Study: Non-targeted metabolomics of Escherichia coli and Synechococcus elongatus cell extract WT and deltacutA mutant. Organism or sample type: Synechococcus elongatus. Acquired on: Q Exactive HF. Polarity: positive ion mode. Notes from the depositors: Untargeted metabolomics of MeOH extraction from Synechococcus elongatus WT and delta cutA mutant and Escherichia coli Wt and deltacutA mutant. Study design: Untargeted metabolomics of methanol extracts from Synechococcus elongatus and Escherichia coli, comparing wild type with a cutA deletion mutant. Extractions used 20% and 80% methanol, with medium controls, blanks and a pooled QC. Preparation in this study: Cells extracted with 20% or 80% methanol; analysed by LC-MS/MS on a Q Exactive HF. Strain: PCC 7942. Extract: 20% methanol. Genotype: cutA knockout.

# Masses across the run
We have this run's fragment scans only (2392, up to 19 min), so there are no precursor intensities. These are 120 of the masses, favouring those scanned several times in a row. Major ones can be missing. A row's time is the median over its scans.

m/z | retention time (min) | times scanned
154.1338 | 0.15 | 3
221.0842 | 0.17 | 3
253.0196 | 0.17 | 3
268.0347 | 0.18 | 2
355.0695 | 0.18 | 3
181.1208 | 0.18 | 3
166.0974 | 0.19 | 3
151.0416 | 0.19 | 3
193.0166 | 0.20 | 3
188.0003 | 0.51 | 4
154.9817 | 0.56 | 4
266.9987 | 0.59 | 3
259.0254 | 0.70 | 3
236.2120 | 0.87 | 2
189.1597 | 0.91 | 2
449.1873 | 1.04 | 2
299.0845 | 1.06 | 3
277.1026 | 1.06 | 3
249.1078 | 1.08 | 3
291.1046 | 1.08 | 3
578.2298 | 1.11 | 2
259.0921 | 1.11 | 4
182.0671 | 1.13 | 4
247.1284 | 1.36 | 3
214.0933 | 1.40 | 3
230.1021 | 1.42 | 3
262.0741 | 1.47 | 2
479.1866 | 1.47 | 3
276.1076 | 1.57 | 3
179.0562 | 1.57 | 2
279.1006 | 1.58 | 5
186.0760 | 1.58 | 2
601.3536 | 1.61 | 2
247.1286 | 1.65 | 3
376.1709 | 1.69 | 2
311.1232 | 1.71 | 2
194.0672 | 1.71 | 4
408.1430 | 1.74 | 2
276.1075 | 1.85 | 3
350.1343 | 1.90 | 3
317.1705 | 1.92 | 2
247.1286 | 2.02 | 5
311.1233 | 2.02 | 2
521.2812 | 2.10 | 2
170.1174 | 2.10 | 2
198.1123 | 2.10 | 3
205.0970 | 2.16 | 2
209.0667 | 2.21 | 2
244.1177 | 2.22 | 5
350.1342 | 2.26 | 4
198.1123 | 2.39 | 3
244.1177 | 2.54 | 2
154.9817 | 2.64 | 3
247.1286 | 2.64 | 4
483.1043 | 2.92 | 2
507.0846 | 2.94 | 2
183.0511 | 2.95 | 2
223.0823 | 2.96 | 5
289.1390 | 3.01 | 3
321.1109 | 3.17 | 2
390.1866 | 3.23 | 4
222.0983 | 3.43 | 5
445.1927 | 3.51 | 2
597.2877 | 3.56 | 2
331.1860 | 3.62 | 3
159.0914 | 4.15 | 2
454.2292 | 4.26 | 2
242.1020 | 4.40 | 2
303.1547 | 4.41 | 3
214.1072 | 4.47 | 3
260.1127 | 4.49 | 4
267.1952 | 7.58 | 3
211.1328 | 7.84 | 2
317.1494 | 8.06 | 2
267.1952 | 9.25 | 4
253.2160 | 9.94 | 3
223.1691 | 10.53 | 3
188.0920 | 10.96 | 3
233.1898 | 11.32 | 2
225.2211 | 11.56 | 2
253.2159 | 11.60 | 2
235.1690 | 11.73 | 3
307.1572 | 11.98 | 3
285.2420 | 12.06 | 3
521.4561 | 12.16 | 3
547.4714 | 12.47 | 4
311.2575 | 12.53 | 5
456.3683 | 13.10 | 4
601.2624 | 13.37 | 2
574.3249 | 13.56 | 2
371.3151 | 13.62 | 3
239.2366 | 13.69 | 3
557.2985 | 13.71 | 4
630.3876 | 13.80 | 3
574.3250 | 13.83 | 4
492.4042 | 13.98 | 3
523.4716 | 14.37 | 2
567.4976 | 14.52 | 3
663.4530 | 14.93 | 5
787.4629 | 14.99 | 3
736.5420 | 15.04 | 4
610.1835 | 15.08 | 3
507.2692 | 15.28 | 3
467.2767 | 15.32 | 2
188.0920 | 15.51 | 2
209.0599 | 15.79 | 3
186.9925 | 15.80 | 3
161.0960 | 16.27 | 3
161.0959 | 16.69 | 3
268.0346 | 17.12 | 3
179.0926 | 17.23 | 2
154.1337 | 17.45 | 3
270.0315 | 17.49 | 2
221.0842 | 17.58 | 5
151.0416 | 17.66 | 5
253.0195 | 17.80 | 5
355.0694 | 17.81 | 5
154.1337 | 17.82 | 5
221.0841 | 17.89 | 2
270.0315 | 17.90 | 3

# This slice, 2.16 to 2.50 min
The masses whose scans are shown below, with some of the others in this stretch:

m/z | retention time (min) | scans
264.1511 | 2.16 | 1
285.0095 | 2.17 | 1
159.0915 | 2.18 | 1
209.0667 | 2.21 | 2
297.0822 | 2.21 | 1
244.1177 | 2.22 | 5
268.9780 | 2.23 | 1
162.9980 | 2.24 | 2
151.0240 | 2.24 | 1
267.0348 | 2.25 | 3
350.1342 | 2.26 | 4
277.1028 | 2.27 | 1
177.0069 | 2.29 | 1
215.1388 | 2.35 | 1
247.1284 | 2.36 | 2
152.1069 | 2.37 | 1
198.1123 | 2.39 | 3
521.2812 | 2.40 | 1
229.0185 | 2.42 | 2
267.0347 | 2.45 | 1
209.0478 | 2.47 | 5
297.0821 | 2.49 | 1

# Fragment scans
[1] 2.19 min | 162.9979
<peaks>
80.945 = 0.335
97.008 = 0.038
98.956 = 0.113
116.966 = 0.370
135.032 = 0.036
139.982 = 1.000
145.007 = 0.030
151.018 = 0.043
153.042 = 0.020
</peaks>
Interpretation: Reads as inorganic or metal-containing ion. Estimated probability 0.80.

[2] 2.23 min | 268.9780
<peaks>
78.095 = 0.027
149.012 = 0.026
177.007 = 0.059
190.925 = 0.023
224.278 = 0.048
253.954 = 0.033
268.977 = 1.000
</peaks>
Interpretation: Reads as siloxane background ion. This scan alone may not settle the call. Estimated probability 0.93.

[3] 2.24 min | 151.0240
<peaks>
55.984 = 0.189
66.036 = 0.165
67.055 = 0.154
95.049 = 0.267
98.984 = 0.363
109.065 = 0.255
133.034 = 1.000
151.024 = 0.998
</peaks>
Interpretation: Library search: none. No formula scored well.

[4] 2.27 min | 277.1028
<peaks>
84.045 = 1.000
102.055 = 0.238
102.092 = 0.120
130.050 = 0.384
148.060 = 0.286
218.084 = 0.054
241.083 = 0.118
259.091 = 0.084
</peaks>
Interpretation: Likely .gamma.-Glutamyl-L-glutamic Acid, NC(CCC(=O)NC(CCC(=O)O)C(=O)O)C(=O)O (C10H16N2O7, [M+H]+). Estimated probability 0.81. Class: Carboxylic acids and derivatives.
Peak formulas, by exact mass:
- 84.045: C4H6NO+
- 102.055: C4H8NO2+ (piece *CCC(N)C(=O)O)
- 102.092: C5H12NO+
- 130.050: C5H8NO3+ (piece *C(=O)CCC(N)C(=O)O)
- 148.060: C5H10NO4+ (piece *NC(CCC(=O)O)C(=O)O)
- 241.083: C10H13N2O5+ loss of 2 H2O
Chance of each structure for C10H16N2O7 [M+H]+:
- .gamma.-Glutamyl-L-glutamic Acid, NC(CCC(=O)NC(CCC(=O)O)C(=O)O)C(=O)O 0.81
- Glu-glu, NC(CCC(=O)O)C(=O)NC(CCC(=O)O)C(=O)O 0.05
- other 0.14

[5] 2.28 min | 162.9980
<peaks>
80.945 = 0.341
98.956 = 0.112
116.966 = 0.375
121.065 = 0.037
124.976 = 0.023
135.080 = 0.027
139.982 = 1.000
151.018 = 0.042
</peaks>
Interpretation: Reads as inorganic or metal-containing ion. Estimated probability 0.80.

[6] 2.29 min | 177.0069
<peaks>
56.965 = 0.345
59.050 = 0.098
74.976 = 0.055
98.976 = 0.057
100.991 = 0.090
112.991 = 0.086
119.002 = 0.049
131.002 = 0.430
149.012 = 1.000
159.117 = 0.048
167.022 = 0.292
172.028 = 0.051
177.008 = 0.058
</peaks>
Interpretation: Likely calcium adduct ion: CaC4H9O5+. Estimated probability 0.97.

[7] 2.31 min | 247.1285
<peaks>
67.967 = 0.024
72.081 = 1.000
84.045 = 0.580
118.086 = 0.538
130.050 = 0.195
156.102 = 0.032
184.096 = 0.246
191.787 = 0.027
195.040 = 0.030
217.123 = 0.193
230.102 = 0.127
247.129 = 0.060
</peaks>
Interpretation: Likely gamma-glutamylvaline, CC(C)C(NC(=O)CCC(N)C(=O)O)C(=O)O (C10H18N2O5, [M+H]+). Estimated probability 0.70. Class: Carboxylic acids and derivatives.
Peak formulas, by exact mass:
- 72.081: C4H10N+ valine immonium
- 84.045: C4H6NO+
- 118.086: C5H12NO2+ (piece *NC(C(=O)O)C(C)C)
- 130.050: C5H8NO3+ (piece *C(=O)CCC(N)C(=O)O)
- 184.096: C9H14NO3+ loss of CH5NO2
- 230.102: C10H16NO5+ loss of NH3
- 247.129: C10H19N2O5+ (precursor)
Chance of each structure for C10H18N2O5 [M+H]+:
- gamma-glutamylvaline, CC(C)C(NC(=O)CCC(N)C(=O)O)C(=O)O 0.70
- 2-amino-5-[[(1S)-1-carboxybutyl]amino]-5-oxopentanoic acid, CCCC(NC(=O)CCC(N)C(=O)O)C(=O)O 0.04
- other 0.26

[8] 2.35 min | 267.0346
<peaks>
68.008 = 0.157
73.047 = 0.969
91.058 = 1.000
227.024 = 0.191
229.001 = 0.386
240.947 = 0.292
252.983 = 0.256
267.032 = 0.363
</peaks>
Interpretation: Reads as siloxane background ion. This scan alone may not settle the call. Estimated probability 0.93.

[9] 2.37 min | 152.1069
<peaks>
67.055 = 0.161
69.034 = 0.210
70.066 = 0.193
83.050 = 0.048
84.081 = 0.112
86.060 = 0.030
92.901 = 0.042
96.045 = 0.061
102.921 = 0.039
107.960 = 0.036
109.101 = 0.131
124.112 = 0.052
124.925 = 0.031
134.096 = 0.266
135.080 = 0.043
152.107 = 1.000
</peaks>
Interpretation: The ion is C9H14NO+. Estimated probability 0.99.
Peak formulas, by exact mass:
- 67.055: C5H7+ loss of C4H7NO
- 69.034: C4H5O+ loss of C5H9N
- 70.066: C4H8N+ loss of C5H6O
- 83.050: C5H7O+ loss of C4H7N
- 84.081: C5H10N+ loss of C4H4O
- 86.060: C4H8NO+ loss of C5H6
- 96.045: C5H6NO+ loss of C4H8
- 109.101: C8H13+ loss of HNCO
- 124.112: C8H14N+ loss of CO
- 134.096: C9H12N+ loss of H2O
- 135.080: C9H11O+ loss of NH3
- 152.107: C9H14NO+ (precursor)

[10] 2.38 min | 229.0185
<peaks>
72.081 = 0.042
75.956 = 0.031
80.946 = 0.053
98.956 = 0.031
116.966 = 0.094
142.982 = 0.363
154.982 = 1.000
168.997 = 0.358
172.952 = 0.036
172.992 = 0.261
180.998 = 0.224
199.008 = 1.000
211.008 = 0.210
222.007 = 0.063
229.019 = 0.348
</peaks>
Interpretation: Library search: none. No formula scored well. Precursor loses H2O to 211.008, CH2O to 199.008, C2H4O2 to 168.997.

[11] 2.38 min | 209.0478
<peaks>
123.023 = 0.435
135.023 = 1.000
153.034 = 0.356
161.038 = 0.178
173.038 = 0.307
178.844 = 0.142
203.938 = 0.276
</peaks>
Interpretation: Likely calcium adduct ion: CaC9H13O3+. Estimated probability 0.57.

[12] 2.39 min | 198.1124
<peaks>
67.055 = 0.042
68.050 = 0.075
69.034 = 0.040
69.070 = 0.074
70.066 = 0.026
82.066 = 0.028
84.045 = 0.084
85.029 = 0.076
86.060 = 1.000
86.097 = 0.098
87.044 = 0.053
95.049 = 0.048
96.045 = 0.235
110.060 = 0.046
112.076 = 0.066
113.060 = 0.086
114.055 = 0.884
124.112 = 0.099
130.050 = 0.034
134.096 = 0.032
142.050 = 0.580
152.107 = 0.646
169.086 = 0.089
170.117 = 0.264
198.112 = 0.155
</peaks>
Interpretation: The ion is C10H16NO3+. Estimated probability 0.99.
Peak formulas, by exact mass:
- 67.055: C5H7+
- 68.050: C4H6N+
- 69.034: C4H5O+
- 69.070: C5H9+
- 84.045: C4H6NO+
- 85.029: C4H5O2+
- 86.060: C4H8NO+
- 86.097: C5H12N+
- 87.044: C4H7O2+
- 95.049: C6H7O+
- 96.045: C5H6NO+
- 110.060: C6H8NO+ loss of C4H8O2
- 112.076: C6H10NO+ loss of C4H6O2
- 113.060: C6H9O2+ loss of C4H7NO
- 114.055: C5H8NO2+ loss of C5H8O
- 124.112: C8H14N+ loss of C2H2O3
- 142.050: C6H8NO3+ loss of C4H8
- 152.107: C9H14NO+ loss of CH2O2
- 169.086: C9H13O3+ loss of CH3N
- 170.117: C9H16NO2+ loss of CO
- 198.112: C10H16NO3+ (precursor)

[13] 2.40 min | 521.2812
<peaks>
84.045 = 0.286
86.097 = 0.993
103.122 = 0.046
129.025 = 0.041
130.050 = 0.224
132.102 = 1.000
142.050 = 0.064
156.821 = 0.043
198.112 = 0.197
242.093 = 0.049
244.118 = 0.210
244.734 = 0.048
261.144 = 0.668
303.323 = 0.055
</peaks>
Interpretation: The ion is C22H41N4O10+. Estimated probability 0.99. Class: Carboxylic acids and derivatives.
Peak formulas, by exact mass:
- 84.045: C4H6NO+
- 86.097: C5H12N+
- 103.122: C5H15N2+
- 130.050: C5H8NO3+
- 132.102: C6H14NO2+
- 142.050: C6H8NO3+
- 198.112: C10H16NO3+
- 242.093: C13H12N3O2+
- 244.118: C11H18NO5+
- 261.144: C11H21N2O5+

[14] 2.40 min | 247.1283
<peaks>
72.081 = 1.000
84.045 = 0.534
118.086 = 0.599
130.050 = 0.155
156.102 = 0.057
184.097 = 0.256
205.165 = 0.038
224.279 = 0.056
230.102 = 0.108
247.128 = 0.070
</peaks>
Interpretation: Likely gamma-glutamylvaline, CC(C)C(NC(=O)CCC(N)C(=O)O)C(=O)O (C10H18N2O5, [M+H]+). Estimated probability 0.71. Class: Carboxylic acids and derivatives.
Peak formulas, by exact mass:
- 72.081: C4H10N+ valine immonium
- 84.045: C4H6NO+
- 118.086: C5H12NO2+ (piece *NC(C(=O)O)C(C)C)
- 130.050: C5H8NO3+ (piece *C(=O)CCC(N)C(=O)O)
- 156.102: C8H14NO2+ loss of C2H5NO3
- 184.097: C9H14NO3+ loss of CH5NO2
- 230.102: C10H16NO5+ loss of NH3
- 247.128: C10H19N2O5+ (precursor)
Chance of each structure for C10H18N2O5 [M+H]+:
- gamma-glutamylvaline, CC(C)C(NC(=O)CCC(N)C(=O)O)C(=O)O 0.71
- 2-amino-5-[[(1S)-1-carboxybutyl]amino]-5-oxopentanoic acid, CCCC(NC(=O)CCC(N)C(=O)O)C(=O)O 0.04
- other 0.25

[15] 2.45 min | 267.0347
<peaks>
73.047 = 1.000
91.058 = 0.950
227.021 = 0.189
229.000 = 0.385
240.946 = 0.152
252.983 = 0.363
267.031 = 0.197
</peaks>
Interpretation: Reads as metal adduct ion. This scan alone may not settle the call. Estimated probability 0.79.

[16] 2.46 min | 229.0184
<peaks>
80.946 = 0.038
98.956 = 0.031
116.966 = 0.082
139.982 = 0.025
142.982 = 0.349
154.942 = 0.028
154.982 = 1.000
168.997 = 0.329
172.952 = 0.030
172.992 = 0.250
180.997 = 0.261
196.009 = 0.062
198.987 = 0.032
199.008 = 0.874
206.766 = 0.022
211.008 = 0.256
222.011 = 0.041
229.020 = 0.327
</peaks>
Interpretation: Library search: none. No formula scored well. Precursor loses H2O to 211.008, CH2O to 199.008, C2H4O2 to 168.997.

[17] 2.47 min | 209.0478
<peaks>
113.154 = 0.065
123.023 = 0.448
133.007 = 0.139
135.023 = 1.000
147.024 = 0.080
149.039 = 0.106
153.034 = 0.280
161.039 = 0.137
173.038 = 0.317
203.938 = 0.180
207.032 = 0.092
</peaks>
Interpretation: Likely calcium adduct ion: CaC9H13O3+. Estimated probability 0.57.

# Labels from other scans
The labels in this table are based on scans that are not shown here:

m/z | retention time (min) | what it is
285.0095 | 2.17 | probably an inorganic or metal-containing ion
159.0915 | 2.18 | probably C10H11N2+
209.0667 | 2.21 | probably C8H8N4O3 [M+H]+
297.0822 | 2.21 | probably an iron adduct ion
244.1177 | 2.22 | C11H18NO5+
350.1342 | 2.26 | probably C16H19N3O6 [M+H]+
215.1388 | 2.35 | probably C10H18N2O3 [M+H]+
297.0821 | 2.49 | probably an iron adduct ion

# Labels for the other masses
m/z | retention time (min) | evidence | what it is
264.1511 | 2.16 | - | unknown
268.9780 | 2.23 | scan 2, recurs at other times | probably a siloxane background ion (perhaps background, or a peak's tail)
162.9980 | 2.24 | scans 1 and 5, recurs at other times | probably an inorganic or metal-containing ion (perhaps background, or a peak's tail)
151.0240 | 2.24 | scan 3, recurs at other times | unknown (perhaps background, or a peak's tail)
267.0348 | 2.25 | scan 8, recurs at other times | probably a siloxane background ion (perhaps background, or a peak's tail)
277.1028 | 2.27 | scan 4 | likely .gamma.-Glutamyl-L-glutamic Acid, C10H16N2O7 [M+H]+
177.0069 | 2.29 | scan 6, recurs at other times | probably a calcium adduct ion (perhaps background, or a peak's tail)
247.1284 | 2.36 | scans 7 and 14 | likely gamma-glutamylvaline, C10H18N2O5 [M+H]+
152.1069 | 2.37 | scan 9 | C9H14NO+
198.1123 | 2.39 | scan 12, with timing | probably [M+H-NH3]+ of the molecule that gives 215.1388 (C10H18N2O3)
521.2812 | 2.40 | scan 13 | C22H41N4O10+
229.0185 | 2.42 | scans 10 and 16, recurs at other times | unknown (perhaps background, or a peak's tail)
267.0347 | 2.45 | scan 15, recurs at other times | probably a metal adduct ion (perhaps background, or a peak's tail)
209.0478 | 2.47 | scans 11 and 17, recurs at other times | probably a calcium adduct ion (perhaps background, or a peak's tail)

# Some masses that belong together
- At 2.35 min, 2 masses probably come from one molecule, C10H18N2O3: 215.1388 [M+H]+ and 198.1123 [M+H-NH3]+.